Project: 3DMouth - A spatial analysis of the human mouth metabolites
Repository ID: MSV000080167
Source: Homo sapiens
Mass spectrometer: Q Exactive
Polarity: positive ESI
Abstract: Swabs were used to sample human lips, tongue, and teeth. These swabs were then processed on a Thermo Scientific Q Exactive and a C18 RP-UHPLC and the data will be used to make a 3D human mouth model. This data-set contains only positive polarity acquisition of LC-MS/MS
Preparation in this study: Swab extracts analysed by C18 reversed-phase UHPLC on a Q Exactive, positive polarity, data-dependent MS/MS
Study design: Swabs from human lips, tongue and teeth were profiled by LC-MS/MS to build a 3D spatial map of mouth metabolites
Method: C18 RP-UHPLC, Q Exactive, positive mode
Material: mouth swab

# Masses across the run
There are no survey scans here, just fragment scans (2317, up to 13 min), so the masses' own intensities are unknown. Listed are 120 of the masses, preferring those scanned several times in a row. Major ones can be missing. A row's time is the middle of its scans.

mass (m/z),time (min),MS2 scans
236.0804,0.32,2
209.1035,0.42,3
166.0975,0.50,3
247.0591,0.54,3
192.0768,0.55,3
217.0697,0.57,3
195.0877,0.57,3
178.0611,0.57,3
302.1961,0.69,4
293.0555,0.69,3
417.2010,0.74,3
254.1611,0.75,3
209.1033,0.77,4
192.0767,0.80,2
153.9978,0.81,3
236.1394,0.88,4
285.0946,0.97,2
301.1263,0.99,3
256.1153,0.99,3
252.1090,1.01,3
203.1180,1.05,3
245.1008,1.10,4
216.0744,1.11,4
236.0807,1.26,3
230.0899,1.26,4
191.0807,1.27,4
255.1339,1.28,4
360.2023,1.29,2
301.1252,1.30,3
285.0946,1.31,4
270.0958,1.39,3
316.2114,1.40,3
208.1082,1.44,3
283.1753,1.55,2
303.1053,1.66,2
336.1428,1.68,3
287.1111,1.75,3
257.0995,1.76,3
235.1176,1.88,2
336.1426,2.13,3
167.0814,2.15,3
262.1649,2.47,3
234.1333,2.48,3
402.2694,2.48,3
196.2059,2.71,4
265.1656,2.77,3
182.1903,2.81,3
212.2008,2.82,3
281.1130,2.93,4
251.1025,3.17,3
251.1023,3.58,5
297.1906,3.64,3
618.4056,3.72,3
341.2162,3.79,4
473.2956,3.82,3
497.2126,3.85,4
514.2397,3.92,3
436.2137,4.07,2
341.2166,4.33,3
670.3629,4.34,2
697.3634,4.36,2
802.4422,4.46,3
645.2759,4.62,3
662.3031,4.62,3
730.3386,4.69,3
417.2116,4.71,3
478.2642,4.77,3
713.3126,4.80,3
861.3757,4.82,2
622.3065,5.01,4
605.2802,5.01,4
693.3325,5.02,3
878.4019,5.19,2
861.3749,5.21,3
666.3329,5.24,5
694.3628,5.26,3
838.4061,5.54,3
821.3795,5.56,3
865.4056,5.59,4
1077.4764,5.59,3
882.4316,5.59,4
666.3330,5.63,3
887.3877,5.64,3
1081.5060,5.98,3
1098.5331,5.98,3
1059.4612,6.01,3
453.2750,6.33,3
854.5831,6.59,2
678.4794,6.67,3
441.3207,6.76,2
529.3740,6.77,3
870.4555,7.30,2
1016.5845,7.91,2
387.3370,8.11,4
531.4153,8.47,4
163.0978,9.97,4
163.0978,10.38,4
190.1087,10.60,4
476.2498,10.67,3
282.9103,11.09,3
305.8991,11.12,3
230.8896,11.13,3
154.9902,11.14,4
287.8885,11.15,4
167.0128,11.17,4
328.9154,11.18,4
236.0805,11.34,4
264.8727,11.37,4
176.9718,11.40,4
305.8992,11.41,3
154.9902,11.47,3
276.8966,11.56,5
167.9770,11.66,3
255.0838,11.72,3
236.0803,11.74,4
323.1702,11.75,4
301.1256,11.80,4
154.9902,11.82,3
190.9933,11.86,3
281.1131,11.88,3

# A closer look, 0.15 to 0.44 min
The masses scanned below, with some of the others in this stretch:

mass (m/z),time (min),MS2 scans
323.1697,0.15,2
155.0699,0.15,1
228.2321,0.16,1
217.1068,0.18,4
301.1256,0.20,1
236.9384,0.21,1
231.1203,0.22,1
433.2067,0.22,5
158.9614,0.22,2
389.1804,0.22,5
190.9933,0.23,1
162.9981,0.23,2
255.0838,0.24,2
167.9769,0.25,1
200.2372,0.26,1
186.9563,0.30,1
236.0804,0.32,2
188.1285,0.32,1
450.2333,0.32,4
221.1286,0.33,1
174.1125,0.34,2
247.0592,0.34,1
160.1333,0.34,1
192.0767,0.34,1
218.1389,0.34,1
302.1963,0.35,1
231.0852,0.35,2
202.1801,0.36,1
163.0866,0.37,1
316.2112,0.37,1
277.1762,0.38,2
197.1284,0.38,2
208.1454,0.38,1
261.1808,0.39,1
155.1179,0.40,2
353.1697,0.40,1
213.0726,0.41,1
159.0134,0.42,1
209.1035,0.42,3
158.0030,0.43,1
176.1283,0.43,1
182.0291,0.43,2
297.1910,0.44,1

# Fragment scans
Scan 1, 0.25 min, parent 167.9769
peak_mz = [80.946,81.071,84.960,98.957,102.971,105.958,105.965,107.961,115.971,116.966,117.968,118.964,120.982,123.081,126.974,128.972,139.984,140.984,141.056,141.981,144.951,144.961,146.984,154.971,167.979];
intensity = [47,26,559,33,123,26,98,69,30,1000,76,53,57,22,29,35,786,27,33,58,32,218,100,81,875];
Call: Likely inorganic or metal-containing ion. Estimated probability 0.80.

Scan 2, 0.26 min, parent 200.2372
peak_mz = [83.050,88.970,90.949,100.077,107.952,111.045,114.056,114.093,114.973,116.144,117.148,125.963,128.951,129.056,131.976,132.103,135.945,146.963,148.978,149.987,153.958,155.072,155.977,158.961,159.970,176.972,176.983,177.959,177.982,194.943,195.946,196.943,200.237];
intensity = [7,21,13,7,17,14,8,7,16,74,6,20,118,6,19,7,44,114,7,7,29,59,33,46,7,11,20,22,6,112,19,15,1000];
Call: Ion formula probably C13H30N+. A better scan would help confirm this.

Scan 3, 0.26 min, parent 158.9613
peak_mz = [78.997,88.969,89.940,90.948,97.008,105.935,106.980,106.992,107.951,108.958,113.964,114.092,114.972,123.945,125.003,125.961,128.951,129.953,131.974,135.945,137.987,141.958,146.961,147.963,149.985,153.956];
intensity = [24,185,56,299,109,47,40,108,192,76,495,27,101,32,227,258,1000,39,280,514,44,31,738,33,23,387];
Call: Likely salt cluster ion. Estimated probability 0.80.

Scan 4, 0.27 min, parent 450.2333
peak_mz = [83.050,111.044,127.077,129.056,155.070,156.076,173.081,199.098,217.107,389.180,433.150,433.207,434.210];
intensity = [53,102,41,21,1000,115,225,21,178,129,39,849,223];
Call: Likely 1,4,7,14,17,20-hexaoxacyclohexacosane-8,13,21,26-tetrone, O=C1CCCCC(=O)OCCOCCOC(=O)CCCCC(=O)OCCOCCO1 (C20H32O10, [M+NH4]+). Estimated probability 0.74. Likely class: Carboxylic acids and derivatives.
Assigned peaks: 83.050 = C5H7O+ | 111.044 = C6H7O2+ | 127.077 = C7H11O2+ | 173.081 = C8H13O4+ | 217.107 = C10H17O5+ | 389.180 = C18H29O9+ | 433.207 = C20H33O10+
Candidates for C20H32O10 [M+NH4]+, with the chance of each: 74% 1,4,7,14,17,20-hexaoxacyclohexacosane-8,13,21,26-tetrone, O=C1CCCCC(=O)OCCOCCOC(=O)CCCCC(=O)OCCOCCO1 | 26% none of these

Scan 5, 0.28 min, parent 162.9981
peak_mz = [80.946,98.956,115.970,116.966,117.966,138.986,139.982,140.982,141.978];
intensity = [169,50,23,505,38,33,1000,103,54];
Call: Likely inorganic or metal-containing ion. Estimated probability 0.80.

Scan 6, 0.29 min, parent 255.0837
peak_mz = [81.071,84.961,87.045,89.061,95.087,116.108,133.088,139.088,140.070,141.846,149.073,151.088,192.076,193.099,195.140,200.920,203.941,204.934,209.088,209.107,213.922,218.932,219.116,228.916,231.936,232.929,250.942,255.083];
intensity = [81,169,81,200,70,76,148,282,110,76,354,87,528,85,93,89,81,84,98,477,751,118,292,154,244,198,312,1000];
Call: Small ions: 95.087 C7H11+, 89.061 C4H9O2+, 87.045 C4H7O2+, 81.071 C6H9+. Often a marker: 89.061 (polyethylene glycol unit); isomers are possible.

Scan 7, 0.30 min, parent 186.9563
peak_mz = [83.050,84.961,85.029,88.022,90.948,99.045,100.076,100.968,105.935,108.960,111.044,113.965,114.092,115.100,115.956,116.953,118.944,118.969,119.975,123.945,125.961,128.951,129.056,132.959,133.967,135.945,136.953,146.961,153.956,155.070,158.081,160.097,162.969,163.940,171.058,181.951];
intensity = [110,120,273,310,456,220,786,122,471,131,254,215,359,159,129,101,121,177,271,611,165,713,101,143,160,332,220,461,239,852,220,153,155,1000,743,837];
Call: Likely inorganic or metal-containing ion. A better scan would help confirm this. Estimated probability 0.78.

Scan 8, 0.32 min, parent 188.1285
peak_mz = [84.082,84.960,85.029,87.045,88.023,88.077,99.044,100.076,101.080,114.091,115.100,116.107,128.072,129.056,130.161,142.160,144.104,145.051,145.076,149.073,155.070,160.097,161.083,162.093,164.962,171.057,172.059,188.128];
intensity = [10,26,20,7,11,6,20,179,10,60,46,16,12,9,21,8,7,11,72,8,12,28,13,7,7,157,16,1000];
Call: Ion formula probably C9H18NO3+. Estimated probability 0.75.
Assigned peaks: 84.082 = C5H10N+ | 85.029 = C4H5O2+ | 87.045 = C4H7O2+ | 99.044 = C5H7O2+ | 100.076 = C5H10NO+ | 114.091 = C6H12NO+ | 116.107 = C6H14NO+ | 128.072 = C6H10NO2+ | 129.056 = C6H9O3+ | 144.104 = C7H14NO2+ | 160.097 = C7H14NO3+ | 188.128 = C9H18NO3+ precursor

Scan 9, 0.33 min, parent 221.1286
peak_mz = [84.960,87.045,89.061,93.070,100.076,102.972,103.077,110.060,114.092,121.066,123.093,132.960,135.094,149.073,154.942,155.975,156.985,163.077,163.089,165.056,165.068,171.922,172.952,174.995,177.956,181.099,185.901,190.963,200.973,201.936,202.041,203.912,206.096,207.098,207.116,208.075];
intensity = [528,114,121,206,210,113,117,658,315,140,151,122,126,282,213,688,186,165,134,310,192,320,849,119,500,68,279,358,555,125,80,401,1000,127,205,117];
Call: Neutral losses: C4H8 to 165.068. Small ions: 123.093 C7H11N2+, 93.070 C7H9+, 89.061 C4H9O2+, 87.045 C4H7O2+.

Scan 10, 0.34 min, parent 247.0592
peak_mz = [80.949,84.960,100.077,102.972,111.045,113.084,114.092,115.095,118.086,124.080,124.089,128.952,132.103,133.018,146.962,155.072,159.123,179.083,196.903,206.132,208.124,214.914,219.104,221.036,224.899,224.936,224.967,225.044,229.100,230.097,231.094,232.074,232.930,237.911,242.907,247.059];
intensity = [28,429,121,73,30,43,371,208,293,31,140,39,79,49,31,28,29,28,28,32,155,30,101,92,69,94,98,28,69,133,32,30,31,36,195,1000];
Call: Ion formula probably C9H12KN4O2+. Another ion of the same compound would help confirm this.

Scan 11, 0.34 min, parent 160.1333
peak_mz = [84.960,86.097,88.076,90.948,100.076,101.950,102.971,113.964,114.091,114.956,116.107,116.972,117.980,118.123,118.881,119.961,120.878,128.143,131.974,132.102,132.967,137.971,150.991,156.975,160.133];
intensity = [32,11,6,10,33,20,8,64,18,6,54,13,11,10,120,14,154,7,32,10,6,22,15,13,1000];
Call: Composition C8H18NO2+; not identified further.

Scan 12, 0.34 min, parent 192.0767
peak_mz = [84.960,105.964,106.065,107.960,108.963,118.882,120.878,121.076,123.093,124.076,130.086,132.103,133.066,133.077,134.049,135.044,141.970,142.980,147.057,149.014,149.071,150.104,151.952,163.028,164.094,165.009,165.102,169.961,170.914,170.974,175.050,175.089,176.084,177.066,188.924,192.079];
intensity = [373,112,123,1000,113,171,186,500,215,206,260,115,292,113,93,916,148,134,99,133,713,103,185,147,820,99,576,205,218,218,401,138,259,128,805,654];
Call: Neutral losses: NH3 to 175.050, HNCO to 149.071. Small ions: 123.093 C7H11N2+, 106.065 C7H8N+.

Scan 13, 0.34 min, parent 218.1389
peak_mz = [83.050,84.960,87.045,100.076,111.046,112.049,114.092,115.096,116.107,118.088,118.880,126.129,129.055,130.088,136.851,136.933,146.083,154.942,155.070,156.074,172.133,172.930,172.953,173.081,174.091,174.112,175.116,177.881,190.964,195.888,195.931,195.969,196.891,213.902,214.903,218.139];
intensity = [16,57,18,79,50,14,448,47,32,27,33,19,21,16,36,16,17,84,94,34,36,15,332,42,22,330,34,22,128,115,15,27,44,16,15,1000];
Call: Ion formula probably C10H20NO4+. Estimated probability 0.75.
Assigned peaks: 87.045 = C4H7O2+ | 100.076 = C5H10NO+ | 111.046 = C6H7O2+ | 114.092 = C6H12NO+ | 116.107 = C6H14NO+ | 118.088 = C5H12NO2+ | 126.129 = C8H16N+ | 129.055 = C6H9O3+ | 172.133 = C9H18NO2+ | 173.081 = C8H13O4+ | 174.112 = C8H16NO3+ | 218.139 = C10H20NO4+ precursor

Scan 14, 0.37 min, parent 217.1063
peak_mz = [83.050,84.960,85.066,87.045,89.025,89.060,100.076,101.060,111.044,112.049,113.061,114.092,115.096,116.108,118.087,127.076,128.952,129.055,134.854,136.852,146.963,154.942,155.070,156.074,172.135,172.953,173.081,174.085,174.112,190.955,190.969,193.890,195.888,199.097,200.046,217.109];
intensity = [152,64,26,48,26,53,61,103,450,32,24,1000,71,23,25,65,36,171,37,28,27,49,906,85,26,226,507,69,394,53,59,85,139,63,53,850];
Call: Ion formula probably C10H17O5+. Estimated probability 0.55.
Assigned peaks: 83.050 = C5H7O+ | 87.045 = C4H7O2+ | 89.060 = C4H9O2+ | 101.060 = C5H9O2+ | 111.044 = C6H7O2+ | 127.076 = C7H11O2+ | 129.055 = C6H9O3+ | 173.081 = C8H13O4+ | 199.097 = C10H15O4+ | 217.109 = C10H17O5+ precursor

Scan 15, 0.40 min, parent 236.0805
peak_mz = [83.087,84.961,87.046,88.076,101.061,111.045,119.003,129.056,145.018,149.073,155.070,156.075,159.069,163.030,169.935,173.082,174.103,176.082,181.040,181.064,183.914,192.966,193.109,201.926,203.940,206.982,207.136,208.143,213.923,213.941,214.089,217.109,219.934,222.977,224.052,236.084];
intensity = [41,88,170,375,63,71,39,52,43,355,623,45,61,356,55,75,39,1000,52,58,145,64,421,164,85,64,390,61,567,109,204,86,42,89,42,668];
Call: Small ions: 88.076 C4H10NO+, 87.046 C4H7O2+.

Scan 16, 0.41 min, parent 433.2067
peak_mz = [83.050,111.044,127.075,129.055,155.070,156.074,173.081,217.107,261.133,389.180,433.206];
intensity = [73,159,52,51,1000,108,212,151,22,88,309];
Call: [M+H]+ of C20H32O10; best candidate, uncertain: 1,4,7,14,17,20-hexaoxacyclohexacosane-8,13,21,26-tetrone, O=C1CCCCC(=O)OCCOCCOC(=O)CCCCC(=O)OCCOCCO1. Estimated probability 0.67. Likely class: Carboxylic acids and derivatives.
Assigned peaks: 83.050 = C5H7O+ | 111.044 = C6H7O2+ | 127.075 = C7H11O2+ | 129.055 = C6H9O3+ | 173.081 = C8H13O4+ | 217.107 = C10H17O5+ | 389.180 = C18H29O9+ | 433.206 = C20H33O10+ precursor
Candidates for C20H32O10 [M+H]+, with the chance of each: 67% 1,4,7,14,17,20-hexaoxacyclohexacosane-8,13,21,26-tetrone, O=C1CCCCC(=O)OCCOCCOC(=O)CCCCC(=O)OCCOCCO1 | 33% none of these

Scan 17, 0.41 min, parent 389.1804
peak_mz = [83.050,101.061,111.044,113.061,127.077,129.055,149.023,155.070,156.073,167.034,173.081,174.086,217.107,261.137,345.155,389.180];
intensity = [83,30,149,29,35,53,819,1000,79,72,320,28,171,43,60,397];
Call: [M+H]+ of C18H28O9; best candidate, uncertain: 1,4,7,14,17-pentaoxacyclotricosane-8,13,18,23-tetrone, O=C1CCCCC(=O)OCCOC(=O)CCCCC(=O)OCCOCCO1. Estimated probability 0.65.
Assigned peaks: 83.050 = C5H7O+ | 111.044 = C6H7O2+ | 129.055 = C6H9O3+ | 149.023 = C8H5O3+ | 167.034 = C8H7O4+ | 173.081 = C8H13O4+ | 217.107 = C10H17O5+ | 345.155 = C16H25O8+ | 389.180 = C18H29O9+ precursor
Candidates for C18H28O9 [M+H]+, with the chance of each: 65% 1,4,7,14,17-pentaoxacyclotricosane-8,13,18,23-tetrone, O=C1CCCCC(=O)OCCOC(=O)CCCCC(=O)OCCOCCO1 | 35% none of these

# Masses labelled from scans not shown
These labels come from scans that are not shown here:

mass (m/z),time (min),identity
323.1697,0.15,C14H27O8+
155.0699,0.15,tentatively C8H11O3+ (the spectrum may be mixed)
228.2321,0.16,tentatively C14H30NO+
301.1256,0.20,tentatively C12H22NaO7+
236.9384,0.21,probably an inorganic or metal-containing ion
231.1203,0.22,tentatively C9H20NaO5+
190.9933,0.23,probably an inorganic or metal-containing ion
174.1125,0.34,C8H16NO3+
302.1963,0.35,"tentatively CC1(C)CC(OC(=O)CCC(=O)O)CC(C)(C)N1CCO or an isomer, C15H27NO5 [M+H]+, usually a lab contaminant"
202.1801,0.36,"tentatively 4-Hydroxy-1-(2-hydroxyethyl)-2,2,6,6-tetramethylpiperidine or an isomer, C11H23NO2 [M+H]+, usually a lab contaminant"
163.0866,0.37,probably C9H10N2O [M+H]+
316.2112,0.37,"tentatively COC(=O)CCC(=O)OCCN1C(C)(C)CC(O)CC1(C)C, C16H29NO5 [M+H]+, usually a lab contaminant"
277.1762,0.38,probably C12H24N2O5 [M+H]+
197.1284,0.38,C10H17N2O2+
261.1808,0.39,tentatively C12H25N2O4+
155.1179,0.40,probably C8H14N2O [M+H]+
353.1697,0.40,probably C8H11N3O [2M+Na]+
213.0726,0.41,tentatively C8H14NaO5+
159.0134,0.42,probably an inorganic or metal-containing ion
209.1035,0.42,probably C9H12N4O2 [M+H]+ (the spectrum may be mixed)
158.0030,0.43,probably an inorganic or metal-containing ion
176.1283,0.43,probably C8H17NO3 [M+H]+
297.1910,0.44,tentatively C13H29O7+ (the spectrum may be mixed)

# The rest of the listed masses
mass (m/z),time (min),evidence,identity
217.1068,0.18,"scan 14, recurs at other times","tentatively C10H17O5+ (perhaps background, or a peak's tail)"
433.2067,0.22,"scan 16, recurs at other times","tentatively 1,4,7,14,17,20-hexaoxacyclohexacosane-8,13,21,26-tetrone, C20H32O10 [M+H]+, usually a lab contaminant (perhaps background, or a peak's tail)"
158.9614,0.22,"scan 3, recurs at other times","probably a salt cluster ion (perhaps background, or a peak's tail)"
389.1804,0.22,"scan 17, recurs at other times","tentatively 1,4,7,14,17-pentaoxacyclotricosane-8,13,18,23-tetrone, C18H28O9 [M+H]+, usually a lab contaminant (perhaps background, or a peak's tail)"
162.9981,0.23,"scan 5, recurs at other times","probably an inorganic or metal-containing ion (perhaps background, or a peak's tail)"
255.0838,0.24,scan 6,unassigned
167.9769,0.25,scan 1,probably an inorganic or metal-containing ion
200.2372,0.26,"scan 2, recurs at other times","tentatively C13H30N+ (perhaps background, or a peak's tail)"
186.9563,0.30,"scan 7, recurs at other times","probably an inorganic or metal-containing ion (perhaps background, or a peak's tail)"
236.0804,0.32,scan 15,unassigned
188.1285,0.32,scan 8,tentatively C9H18NO3+
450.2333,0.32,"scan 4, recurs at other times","likely 1,4,7,14,17,20-hexaoxacyclohexacosane-8,13,21,26-tetrone, C20H32O10 [M+NH4]+, usually a lab contaminant (perhaps background, or a peak's tail)"
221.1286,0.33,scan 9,unassigned
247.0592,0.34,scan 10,tentatively C9H12KN4O2+
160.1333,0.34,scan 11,probably C8H18NO2+
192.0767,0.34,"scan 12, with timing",probably [M+H-NH3]+ of the molecule that gives 209.1035 (C9H12N4O2)
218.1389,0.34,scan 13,tentatively C10H20NO4+
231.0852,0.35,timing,probably [M+Na]+ of the molecule that gives 209.1035 (C9H12N4O2)
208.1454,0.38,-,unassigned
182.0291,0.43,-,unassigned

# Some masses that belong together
- At 0.42 min, 3 masses probably come from one molecule, C9H12N4O2: 209.1035 [M+H]+, 231.0852 [M+Na]+ and 192.0767 [M+H-NH3]+.